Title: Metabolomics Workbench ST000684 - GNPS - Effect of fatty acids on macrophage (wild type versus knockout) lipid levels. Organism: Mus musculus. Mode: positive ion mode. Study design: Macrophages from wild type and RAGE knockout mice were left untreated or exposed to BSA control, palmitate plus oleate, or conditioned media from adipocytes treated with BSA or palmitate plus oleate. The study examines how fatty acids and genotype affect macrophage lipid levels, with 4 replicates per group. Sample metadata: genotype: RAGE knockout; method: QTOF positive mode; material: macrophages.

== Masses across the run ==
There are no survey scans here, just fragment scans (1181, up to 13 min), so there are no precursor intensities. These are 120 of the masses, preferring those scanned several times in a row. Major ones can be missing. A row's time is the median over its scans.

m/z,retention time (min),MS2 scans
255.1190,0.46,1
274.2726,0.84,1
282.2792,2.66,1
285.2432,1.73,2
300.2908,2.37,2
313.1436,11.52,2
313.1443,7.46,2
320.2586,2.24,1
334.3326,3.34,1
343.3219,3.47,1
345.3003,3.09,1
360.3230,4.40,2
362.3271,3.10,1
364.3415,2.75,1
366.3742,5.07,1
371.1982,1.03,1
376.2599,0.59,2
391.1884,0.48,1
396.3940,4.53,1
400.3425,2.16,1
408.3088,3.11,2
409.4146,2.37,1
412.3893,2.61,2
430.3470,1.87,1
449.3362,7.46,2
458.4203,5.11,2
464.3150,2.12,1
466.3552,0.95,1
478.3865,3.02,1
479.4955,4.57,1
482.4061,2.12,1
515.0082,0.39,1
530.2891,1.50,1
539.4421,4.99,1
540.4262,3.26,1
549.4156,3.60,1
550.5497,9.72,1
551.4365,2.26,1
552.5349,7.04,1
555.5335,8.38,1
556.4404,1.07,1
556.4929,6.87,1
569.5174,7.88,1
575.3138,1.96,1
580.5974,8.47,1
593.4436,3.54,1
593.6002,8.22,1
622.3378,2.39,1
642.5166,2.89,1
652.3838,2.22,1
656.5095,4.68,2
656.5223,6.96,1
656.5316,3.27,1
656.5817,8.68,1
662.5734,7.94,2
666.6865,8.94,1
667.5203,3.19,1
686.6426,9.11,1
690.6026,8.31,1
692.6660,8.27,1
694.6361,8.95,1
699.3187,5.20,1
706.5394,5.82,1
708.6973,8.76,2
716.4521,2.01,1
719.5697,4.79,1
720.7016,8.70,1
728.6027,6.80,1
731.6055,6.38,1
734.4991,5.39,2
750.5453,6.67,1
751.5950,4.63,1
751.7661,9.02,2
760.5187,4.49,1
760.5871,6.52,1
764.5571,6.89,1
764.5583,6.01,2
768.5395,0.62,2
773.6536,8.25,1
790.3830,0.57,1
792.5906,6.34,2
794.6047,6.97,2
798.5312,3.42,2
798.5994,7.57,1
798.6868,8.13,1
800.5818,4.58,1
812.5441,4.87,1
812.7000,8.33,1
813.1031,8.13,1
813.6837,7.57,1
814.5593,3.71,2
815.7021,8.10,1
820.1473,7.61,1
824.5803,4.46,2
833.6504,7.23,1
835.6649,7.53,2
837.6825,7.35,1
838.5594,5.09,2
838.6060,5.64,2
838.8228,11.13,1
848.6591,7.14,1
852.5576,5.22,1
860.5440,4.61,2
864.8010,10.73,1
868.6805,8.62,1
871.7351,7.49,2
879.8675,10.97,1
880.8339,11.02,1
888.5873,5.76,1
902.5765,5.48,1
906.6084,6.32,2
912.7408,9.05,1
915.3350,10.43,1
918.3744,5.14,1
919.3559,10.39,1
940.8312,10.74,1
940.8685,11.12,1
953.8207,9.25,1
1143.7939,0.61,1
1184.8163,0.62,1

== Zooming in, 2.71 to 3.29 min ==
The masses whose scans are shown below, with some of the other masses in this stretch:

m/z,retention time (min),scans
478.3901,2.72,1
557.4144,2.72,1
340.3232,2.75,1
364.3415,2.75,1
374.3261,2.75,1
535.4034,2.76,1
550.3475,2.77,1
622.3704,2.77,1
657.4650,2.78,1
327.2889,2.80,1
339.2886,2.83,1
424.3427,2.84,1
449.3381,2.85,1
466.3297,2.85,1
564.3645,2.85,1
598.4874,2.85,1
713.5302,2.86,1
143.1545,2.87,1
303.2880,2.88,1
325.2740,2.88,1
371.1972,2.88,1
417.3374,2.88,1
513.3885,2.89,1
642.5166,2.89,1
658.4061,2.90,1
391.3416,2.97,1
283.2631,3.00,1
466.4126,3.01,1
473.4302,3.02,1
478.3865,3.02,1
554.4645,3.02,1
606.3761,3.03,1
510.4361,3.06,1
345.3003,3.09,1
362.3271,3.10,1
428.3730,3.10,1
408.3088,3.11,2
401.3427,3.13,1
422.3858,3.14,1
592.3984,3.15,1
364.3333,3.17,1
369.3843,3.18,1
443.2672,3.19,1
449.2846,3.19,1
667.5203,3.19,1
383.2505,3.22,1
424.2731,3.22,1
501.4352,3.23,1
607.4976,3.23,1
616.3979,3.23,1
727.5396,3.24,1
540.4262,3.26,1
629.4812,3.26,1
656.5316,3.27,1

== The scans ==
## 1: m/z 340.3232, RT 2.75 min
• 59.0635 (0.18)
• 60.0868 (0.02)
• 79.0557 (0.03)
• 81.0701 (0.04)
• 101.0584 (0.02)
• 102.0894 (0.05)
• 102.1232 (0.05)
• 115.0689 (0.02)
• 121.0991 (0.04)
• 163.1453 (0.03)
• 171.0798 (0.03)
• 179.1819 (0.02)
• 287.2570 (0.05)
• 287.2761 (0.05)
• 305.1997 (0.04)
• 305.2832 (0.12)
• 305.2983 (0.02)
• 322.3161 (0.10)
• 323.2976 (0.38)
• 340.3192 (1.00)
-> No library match. Formula: undetermined. Neutral losses: NH3 to 323.2976. Small ions: 81.0701 C6H9+.

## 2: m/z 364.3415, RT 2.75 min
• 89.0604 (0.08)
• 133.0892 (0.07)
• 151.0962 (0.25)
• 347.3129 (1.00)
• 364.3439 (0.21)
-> Best ion formula, uncertain: C20H46NO4+. The call may need more than this one scan.

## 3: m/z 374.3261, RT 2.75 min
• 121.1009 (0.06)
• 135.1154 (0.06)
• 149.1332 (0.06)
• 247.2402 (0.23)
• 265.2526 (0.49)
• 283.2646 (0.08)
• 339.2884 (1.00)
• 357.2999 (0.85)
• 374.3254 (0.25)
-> Lipid MG 18:1 (C21H40O4, [M+NH4]+); chains and positions are not fixed.
Peak formulas, by exact mass: m/z 374.3254 C21H44NO4+ precursor | m/z 357.2999 C21H41O4+ (NH3 lost) | m/z 339.2884 C21H39O3+ (H2O + NH3 lost) | m/z 283.2646 C18H35O2+ (C3H9NO2 lost) | m/z 265.2526 C18H33O+ | m/z 149.1332 C11H17+ | m/z 121.1009 C9H13+

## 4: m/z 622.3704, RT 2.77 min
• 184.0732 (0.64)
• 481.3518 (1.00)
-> Composition C30H57NO10P+; not identified further.
Peak formulas, by exact mass: m/z 481.3518 C28H49O6+ | m/z 184.0732 C5H15NO4P+

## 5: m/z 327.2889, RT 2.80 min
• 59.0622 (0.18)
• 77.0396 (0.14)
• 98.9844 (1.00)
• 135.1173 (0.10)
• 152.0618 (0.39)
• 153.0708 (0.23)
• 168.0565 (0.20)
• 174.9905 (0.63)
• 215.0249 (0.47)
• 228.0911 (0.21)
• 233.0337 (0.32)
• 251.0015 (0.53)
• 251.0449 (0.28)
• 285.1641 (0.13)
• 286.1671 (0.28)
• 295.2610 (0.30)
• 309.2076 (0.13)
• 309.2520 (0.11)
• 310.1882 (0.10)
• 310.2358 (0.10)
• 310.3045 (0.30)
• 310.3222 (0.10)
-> Best ion formula, uncertain: C20H39O3+. The call may need more than this one scan.

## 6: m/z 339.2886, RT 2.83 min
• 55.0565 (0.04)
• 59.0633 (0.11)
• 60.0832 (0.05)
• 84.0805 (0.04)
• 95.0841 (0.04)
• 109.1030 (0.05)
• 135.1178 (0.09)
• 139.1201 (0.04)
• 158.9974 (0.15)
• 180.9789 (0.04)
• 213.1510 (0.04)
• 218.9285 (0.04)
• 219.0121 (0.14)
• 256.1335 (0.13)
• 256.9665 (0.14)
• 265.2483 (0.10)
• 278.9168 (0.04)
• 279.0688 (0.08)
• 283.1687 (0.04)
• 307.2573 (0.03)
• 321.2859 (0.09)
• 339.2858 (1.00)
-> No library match. Formula: undetermined. Small ions: 135.1178 C10H15+, 84.0805 C5H10N+. Commonly read as 84.0805 (lysine or pipecolate immonium), though other structures fit.

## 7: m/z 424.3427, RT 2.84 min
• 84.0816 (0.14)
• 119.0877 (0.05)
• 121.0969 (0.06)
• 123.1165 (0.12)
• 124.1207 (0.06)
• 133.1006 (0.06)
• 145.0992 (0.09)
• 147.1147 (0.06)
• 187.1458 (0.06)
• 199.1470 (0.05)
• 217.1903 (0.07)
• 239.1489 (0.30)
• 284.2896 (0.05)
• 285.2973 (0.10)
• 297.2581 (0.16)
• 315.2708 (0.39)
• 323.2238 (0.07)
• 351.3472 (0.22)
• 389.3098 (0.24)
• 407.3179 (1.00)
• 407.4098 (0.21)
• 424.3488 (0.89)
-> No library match. Formula: undetermined. Small ions: 133.1006 C10H13+, 123.1165 C9H15+, 121.0969 C4H13N2O2+, 84.0816 C5H10N+.

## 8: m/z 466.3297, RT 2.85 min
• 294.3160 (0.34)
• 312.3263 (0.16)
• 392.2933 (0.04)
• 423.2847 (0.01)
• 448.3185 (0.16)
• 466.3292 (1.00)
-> C23H49NO6P+; most likely C23H48NO6P as [M+H]+. No structure assigned.
Peak formulas, by exact mass: m/z 466.3292 C23H49NO6P+ precursor | m/z 448.3185 C23H47NO5P+ (H2O lost) | m/z 423.2847 C21H44O6P+ (C2H5N lost) | m/z 392.2933 C20H43NO4P+ (C3H6O2 lost) | m/z 312.3263 C20H42NO+ | m/z 294.3160 C20H40N+

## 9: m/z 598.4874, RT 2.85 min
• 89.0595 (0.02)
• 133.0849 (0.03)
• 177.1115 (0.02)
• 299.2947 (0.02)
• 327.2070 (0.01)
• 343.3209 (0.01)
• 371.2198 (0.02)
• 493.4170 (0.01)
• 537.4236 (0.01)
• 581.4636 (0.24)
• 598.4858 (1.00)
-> C31H68NO9+; most likely C31H64O9 as [M+NH4]+. No structure assigned.
Chance of each structure for C31H64O9 [M+NH4]+: CCCCCCCCCCCCCCCOCCOCCOCCOCCOCCOCCOCCOCCO (0.49) | CC(C)CCCC(C)CCCC(C)CCOCCOCCOCCOCCOCCOCCOCCOCCO (0.05) | other (0.46)
Peak formulas, by exact mass: m/z 598.4858 C31H68NO9+ precursor | m/z 581.4636 C31H65O9+ (NH3 lost) | m/z 299.2947 C19H39O2+

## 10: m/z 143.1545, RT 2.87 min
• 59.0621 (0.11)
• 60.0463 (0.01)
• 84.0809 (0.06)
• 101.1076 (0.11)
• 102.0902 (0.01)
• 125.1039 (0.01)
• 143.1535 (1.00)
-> C8H19N2+; most likely C8H18N2 as [M+H]+. No structure assigned. Likely class: Organonitrogen compounds.
Chance of each structure for C8H18N2 [M+H]+: N,N'-di(propan-2-yl)ethene-1,2-diamine, CC(C)NC=CNC(C)C (0.06) | N,N'-di(propan-2-yl)ethanimidamide, CC(=NC(C)C)NC(C)C (0.06) | other (0.88)
Peak formulas, by exact mass: m/z 143.1535 C8H19N2+ precursor | m/z 101.1076 C5H13N2+ (C3H6 lost) | m/z 84.0809 C5H10N+ (C3H9N lost)

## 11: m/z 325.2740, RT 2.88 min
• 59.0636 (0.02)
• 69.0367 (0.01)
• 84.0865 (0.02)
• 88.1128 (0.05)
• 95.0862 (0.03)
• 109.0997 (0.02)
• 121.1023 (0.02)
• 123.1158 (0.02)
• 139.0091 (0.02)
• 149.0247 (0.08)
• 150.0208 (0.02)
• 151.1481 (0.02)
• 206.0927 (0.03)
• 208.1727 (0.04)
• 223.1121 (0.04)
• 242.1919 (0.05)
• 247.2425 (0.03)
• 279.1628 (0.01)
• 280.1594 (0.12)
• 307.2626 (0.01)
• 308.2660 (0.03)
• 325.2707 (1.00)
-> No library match. Formula: undetermined. Small ions: 151.1481 C11H19+, 95.0862 C7H11+, 88.1128 C5H14N+.

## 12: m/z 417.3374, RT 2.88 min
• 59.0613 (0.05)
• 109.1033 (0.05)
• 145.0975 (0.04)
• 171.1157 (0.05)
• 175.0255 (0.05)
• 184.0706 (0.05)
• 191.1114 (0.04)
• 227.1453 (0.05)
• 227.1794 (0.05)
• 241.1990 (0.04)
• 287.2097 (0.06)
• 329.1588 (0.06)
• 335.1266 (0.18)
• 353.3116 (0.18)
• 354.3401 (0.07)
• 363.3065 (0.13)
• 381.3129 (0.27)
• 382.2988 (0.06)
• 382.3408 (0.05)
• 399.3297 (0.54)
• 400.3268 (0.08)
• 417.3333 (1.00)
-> C27H45O3+; most likely C27H44O3 as [M+H]+. No structure assigned.

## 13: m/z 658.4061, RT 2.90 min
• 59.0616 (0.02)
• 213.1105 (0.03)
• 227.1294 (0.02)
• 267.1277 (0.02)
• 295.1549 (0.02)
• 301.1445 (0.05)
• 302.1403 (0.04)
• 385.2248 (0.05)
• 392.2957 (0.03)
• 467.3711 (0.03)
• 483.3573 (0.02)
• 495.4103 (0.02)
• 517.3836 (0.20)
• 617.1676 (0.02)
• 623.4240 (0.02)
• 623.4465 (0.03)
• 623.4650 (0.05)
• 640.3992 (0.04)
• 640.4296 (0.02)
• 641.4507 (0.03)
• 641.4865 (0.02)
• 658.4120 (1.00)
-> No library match. Formula candidates: C36H56N3O8+, score 0.15.

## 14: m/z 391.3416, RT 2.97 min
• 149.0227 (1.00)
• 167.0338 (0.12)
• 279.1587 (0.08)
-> Best ion formula, uncertain: C22H47O5+. The call may need more than this one scan.

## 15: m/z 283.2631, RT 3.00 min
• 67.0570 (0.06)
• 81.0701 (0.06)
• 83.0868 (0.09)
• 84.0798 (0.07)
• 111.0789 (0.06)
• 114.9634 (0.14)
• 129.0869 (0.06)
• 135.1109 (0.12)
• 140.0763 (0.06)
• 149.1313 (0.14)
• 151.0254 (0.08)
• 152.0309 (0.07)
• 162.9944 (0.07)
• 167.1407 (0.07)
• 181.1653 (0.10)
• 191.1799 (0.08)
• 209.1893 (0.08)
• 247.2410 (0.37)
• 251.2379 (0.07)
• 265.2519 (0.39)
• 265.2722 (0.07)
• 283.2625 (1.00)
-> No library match. Formula: undetermined. Neutral losses: H2O to 265.2519, CH4O to 251.2379, 2 H2O to 247.2410. Small ions: 81.0701 C6H9+.

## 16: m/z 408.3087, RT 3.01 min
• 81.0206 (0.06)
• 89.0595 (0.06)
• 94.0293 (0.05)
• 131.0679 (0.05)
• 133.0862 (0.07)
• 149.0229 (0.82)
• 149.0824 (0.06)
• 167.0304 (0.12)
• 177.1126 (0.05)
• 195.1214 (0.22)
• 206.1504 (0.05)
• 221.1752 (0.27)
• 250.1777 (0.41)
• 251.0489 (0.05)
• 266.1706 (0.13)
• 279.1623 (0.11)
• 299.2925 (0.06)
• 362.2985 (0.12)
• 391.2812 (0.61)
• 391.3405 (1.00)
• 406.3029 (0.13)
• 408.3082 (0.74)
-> Best ion formula, uncertain: C24H42NO4+. This scan alone may not settle the call.

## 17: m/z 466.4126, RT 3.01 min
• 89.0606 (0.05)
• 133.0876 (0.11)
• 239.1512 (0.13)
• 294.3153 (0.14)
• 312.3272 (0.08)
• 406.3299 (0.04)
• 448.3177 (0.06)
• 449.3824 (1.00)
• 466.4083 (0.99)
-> [M+NH4]+ of C25H52O6; a weak lead is CCCCCCCCCCCCCCCOCCOCCOCCOCCOCCO or something close to it.
Peak formulas, by exact mass: m/z 466.4083 C25H56NO6+ precursor | m/z 449.3824 C25H53O6+ (NH3 lost)

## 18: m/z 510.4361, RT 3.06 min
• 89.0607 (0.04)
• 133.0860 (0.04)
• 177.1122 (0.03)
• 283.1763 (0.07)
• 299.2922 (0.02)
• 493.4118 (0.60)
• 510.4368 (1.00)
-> C27H60NO7+; most likely C27H56O7 as [M+NH4]+. No structure assigned.
Chance of each structure for C27H56O7 [M+NH4]+: CCCCCCCCCCCCCCCOCCOCCOCCOCCOCCOCCO (0.51) | other (0.49)
Peak formulas, by exact mass: m/z 510.4368 C27H60NO7+ precursor | m/z 493.4118 C27H57O7+ (NH3 lost) | m/z 283.1763 C12H27O7+

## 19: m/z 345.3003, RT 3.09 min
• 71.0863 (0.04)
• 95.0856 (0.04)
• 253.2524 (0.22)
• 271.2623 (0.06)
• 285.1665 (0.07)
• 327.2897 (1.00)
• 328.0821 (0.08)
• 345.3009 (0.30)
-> Composition C20H41O4+; not identified further.
Peak formulas, by exact mass: m/z 345.3009 C20H41O4+ precursor | m/z 327.2897 C20H39O3+ (H2O lost) | m/z 271.2623 C17H35O2+ (C3H6O2 lost) | m/z 253.2524 C17H33O+ (C3H8O3 lost) | m/z 95.0856 C7H11+ | m/z 71.0863 C5H11+

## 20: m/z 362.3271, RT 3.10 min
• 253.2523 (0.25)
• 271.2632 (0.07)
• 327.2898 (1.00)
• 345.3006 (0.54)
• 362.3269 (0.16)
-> Probably MG 17:0, C20H40O4, as [M+NH4]+.
Peak formulas, by exact mass: m/z 362.3269 C20H44NO4+ precursor | m/z 345.3006 C20H41O4+ (NH3 lost) | m/z 327.2898 C20H39O3+ (H2O + NH3 lost) | m/z 271.2632 C17H35O2+ (C3H9NO2 lost) | m/z 253.2523 C17H33O+

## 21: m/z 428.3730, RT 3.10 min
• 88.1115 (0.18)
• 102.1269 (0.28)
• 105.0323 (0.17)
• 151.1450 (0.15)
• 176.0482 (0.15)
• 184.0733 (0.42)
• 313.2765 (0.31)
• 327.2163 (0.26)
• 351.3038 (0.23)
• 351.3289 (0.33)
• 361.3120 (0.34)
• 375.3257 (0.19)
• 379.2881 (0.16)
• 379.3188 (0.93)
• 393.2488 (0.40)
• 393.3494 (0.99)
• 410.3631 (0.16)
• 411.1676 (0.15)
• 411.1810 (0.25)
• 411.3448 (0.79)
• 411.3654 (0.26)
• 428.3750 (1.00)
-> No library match. Formula: undetermined. Neutral losses: NH3 to 411.3448, H2O to 410.3631. Small ions: 102.1269 C6H16N+, 88.1115 C5H14N+.

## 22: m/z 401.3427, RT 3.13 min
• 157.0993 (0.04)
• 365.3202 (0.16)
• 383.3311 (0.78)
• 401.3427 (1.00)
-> Composition C27H45O2+; not identified further.
Peak formulas, by exact mass: m/z 401.3427 C27H45O2+ precursor | m/z 383.3311 C27H43O+ (H2O lost) | m/z 365.3202 C27H41+ (2 H2O lost)

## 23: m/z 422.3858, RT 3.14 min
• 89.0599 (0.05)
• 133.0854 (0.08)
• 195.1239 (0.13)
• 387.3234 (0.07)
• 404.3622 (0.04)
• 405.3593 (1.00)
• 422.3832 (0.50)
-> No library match. Formula: undetermined. Neutral losses: NH3 to 405.3593. Small ions: 89.0599 C4H9O2+.

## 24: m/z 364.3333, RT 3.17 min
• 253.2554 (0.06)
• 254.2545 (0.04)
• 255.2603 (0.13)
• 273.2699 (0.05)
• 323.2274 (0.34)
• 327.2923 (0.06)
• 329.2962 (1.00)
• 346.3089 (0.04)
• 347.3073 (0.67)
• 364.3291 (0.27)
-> Best ion formula, uncertain: C20H44NO4+. What was isolated is the M+2 isotope of that ion.

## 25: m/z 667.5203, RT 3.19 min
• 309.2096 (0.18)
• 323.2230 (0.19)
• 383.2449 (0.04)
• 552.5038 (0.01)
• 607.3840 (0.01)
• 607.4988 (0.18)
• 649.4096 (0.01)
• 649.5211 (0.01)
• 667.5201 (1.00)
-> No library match. Formula candidates: C36H77O6P2+, score 0.18. Neutral losses: C2H4O2 to 607.4988.

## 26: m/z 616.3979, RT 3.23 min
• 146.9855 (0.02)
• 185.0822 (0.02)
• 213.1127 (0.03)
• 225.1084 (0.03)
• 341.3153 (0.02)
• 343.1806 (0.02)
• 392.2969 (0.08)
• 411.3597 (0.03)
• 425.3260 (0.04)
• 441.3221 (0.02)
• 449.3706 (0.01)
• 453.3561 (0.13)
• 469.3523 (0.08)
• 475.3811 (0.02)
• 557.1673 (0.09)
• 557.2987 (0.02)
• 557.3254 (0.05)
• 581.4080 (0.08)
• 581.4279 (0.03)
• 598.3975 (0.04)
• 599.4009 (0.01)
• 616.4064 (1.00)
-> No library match. Formula: undetermined. Neutral losses: C3H9N to 557.3254, C2H8NO4P to 475.3811.

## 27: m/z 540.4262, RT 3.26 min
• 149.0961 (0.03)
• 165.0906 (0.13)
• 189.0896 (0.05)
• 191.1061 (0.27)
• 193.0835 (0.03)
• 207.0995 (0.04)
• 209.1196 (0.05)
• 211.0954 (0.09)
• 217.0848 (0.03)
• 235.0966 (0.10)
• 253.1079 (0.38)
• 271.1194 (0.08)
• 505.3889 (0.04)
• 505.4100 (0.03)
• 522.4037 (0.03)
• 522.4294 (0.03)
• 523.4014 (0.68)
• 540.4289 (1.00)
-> Best ion formula, uncertain: C31H58NO6+.
Peak formulas, by exact mass: m/z 540.4289 C31H58NO6+ precursor | m/z 523.4014 C31H55O6+ (NH3 lost) | m/z 505.3889 C31H53O5+ (H2O + NH3 lost) | m/z 253.1079 C13H17O5+ | m/z 235.0966 C13H15O4+ | m/z 217.0848 C13H13O3+ | m/z 211.0954 C11H15O4+ | m/z 191.1061 C12H15O2+ | m/z 165.0906 C10H13O2+ | m/z 149.0961 C10H13O+

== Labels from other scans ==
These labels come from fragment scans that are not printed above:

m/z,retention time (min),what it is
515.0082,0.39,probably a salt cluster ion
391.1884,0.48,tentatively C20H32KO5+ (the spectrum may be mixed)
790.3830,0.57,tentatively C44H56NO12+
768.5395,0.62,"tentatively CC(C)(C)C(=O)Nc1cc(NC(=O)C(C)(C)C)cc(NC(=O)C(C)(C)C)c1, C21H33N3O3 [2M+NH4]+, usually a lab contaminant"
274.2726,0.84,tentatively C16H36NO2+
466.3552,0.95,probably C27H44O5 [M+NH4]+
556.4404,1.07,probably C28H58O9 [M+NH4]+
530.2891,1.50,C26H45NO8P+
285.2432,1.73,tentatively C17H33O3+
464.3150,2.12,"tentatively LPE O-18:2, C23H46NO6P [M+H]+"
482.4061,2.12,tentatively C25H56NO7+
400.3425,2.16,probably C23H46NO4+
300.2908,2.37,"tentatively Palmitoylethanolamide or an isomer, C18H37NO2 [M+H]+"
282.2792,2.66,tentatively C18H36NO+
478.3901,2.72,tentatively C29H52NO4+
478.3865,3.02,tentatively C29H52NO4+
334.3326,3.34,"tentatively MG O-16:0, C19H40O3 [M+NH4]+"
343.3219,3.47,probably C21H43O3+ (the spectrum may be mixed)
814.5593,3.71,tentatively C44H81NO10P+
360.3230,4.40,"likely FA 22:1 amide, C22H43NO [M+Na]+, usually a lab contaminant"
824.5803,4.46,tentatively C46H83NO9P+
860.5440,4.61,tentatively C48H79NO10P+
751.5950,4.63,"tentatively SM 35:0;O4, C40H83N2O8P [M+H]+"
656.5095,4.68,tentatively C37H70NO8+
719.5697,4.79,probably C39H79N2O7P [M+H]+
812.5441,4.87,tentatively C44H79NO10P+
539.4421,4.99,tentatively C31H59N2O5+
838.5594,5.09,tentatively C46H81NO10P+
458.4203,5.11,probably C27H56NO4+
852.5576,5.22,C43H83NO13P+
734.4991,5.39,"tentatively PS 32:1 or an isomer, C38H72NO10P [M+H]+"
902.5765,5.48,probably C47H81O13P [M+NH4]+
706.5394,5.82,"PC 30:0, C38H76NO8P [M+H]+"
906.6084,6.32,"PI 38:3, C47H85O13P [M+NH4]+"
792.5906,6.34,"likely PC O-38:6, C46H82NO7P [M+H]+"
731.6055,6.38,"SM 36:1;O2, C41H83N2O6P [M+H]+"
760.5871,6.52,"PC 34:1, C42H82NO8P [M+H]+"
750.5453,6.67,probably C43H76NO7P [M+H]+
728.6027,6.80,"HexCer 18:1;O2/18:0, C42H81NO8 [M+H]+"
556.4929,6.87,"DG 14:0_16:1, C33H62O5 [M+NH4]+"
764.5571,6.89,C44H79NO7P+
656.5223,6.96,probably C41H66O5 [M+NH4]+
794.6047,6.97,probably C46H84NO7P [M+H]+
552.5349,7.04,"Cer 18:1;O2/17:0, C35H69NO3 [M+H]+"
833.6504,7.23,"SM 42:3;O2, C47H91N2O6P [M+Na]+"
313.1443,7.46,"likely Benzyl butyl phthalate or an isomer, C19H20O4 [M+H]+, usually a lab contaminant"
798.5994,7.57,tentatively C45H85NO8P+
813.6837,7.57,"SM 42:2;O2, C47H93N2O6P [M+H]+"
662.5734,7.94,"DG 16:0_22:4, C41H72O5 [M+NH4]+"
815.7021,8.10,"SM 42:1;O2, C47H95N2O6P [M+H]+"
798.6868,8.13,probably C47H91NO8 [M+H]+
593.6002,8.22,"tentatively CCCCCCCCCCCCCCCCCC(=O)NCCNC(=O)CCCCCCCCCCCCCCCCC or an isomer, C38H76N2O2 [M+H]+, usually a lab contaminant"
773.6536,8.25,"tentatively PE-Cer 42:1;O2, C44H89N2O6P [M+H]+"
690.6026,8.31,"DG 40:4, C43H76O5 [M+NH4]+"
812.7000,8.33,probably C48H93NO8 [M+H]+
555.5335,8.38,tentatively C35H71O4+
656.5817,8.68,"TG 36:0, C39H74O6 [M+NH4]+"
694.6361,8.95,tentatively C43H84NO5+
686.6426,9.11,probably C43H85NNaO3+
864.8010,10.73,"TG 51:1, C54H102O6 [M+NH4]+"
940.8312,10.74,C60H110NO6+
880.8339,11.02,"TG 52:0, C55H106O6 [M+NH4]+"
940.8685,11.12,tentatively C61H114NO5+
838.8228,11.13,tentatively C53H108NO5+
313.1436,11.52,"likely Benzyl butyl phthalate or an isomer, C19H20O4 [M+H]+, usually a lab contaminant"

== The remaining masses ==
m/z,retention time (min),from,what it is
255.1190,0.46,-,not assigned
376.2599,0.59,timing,"probably [M+H]+ of the molecule that gives 768.5395 (C21H33N3O3), usually a lab contaminant"
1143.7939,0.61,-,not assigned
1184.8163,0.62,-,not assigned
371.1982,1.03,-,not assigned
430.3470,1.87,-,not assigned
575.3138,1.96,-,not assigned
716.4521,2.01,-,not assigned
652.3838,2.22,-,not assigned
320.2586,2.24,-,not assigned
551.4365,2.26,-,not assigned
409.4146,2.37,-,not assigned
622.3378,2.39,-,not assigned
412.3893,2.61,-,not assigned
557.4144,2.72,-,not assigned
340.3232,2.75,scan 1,not assigned
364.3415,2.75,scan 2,tentatively C20H46NO4+
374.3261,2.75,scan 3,"MG 18:1, C21H40O4 [M+NH4]+"
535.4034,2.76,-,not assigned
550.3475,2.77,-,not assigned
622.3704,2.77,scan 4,C30H57NO10P+
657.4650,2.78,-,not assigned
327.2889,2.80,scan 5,tentatively C20H39O3+
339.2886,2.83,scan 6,not assigned
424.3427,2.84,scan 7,not assigned
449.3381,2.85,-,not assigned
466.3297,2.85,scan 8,probably C23H48NO6P [M+H]+
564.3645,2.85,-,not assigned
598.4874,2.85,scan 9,"probably C31H64O9 [M+NH4]+, in a PEG-type series, so probably a contaminant"
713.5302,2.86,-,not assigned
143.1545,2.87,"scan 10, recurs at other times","probably C8H18N2 [M+H]+ (perhaps background, or a peak's tail)"
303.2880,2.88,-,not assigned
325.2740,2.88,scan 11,not assigned
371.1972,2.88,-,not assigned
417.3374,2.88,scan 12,probably C27H44O3 [M+H]+
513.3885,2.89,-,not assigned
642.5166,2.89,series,"likely an ethoxylated polymer, one of a series with steps of C2H4O"
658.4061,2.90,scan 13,not assigned
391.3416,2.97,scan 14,tentatively C22H47O5+
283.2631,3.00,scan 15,not assigned
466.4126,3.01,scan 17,"tentatively CCCCCCCCCCCCCCCOCCOCCOCCOCCOCCO or an isomer, C25H52O6 [M+NH4]+, usually a lab contaminant"
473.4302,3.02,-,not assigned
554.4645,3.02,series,"likely an ethoxylated polymer, one of a series with steps of C2H4O"
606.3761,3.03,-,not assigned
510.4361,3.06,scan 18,"probably C27H56O7 [M+NH4]+, in a PEG-type series, so probably a contaminant"
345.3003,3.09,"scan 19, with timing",probably [M+H]+ of the molecule that gives 362.3271 (likely MG 17:0)
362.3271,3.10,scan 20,"likely MG 17:0, C20H40O4 [M+NH4]+"
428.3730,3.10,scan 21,not assigned
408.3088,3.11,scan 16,tentatively C24H42NO4+
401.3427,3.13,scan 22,C27H45O2+
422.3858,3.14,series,"likely an ethoxylated polymer, one of a series with steps of C2H4O"
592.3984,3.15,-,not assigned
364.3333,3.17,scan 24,perhaps an isotope peak of C20H44NO4+
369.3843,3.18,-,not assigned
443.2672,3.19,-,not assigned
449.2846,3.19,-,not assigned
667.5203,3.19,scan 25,not assigned
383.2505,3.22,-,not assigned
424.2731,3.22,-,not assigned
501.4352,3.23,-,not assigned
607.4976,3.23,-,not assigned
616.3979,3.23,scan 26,not assigned
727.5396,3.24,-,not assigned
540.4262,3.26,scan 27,tentatively C31H58NO6+
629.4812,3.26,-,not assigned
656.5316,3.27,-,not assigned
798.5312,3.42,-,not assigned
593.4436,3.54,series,"likely an ethoxylated polymer, one of a series with steps of C2H4O"
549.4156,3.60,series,"likely an ethoxylated polymer, one of a series with steps of C2H4O"
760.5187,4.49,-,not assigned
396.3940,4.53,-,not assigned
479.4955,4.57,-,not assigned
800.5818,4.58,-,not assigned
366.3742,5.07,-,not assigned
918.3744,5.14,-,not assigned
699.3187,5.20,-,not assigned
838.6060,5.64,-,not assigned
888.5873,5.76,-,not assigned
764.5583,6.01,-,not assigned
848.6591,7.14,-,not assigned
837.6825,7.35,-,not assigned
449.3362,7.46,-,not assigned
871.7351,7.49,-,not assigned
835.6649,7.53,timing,probably [M+Na]+ of the molecule that gives 813.6837 (SM 42:2;O2)
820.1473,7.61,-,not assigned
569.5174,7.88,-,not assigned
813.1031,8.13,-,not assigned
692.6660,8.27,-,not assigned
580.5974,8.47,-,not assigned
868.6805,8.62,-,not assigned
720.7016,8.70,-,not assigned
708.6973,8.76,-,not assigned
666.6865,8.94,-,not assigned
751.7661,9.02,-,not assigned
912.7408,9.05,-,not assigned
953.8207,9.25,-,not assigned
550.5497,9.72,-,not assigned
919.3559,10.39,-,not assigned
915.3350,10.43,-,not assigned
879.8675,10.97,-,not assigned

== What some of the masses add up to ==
- At 0.62 min, 2 masses probably come from one molecule, tentatively CC(C)(C)C(=O)Nc1cc(NC(=O)C(C)(C)C)cc(NC(=O)C(C)(C)C)c1 (C21H33N3O3), usually a lab contaminant: 768.5395 [2M+NH4]+ and 376.2599 [M+H]+.
- At 3.10 min, 2 masses probably come from one molecule, likely MG 17:0 (C20H40O4): 362.3271 [M+NH4]+ and 345.3003 [M+H]+.
- At 7.57 min, 2 masses probably come from one molecule, SM 42:2;O2 (C47H93N2O6P): 813.6837 [M+H]+ and 835.6649 [M+Na]+.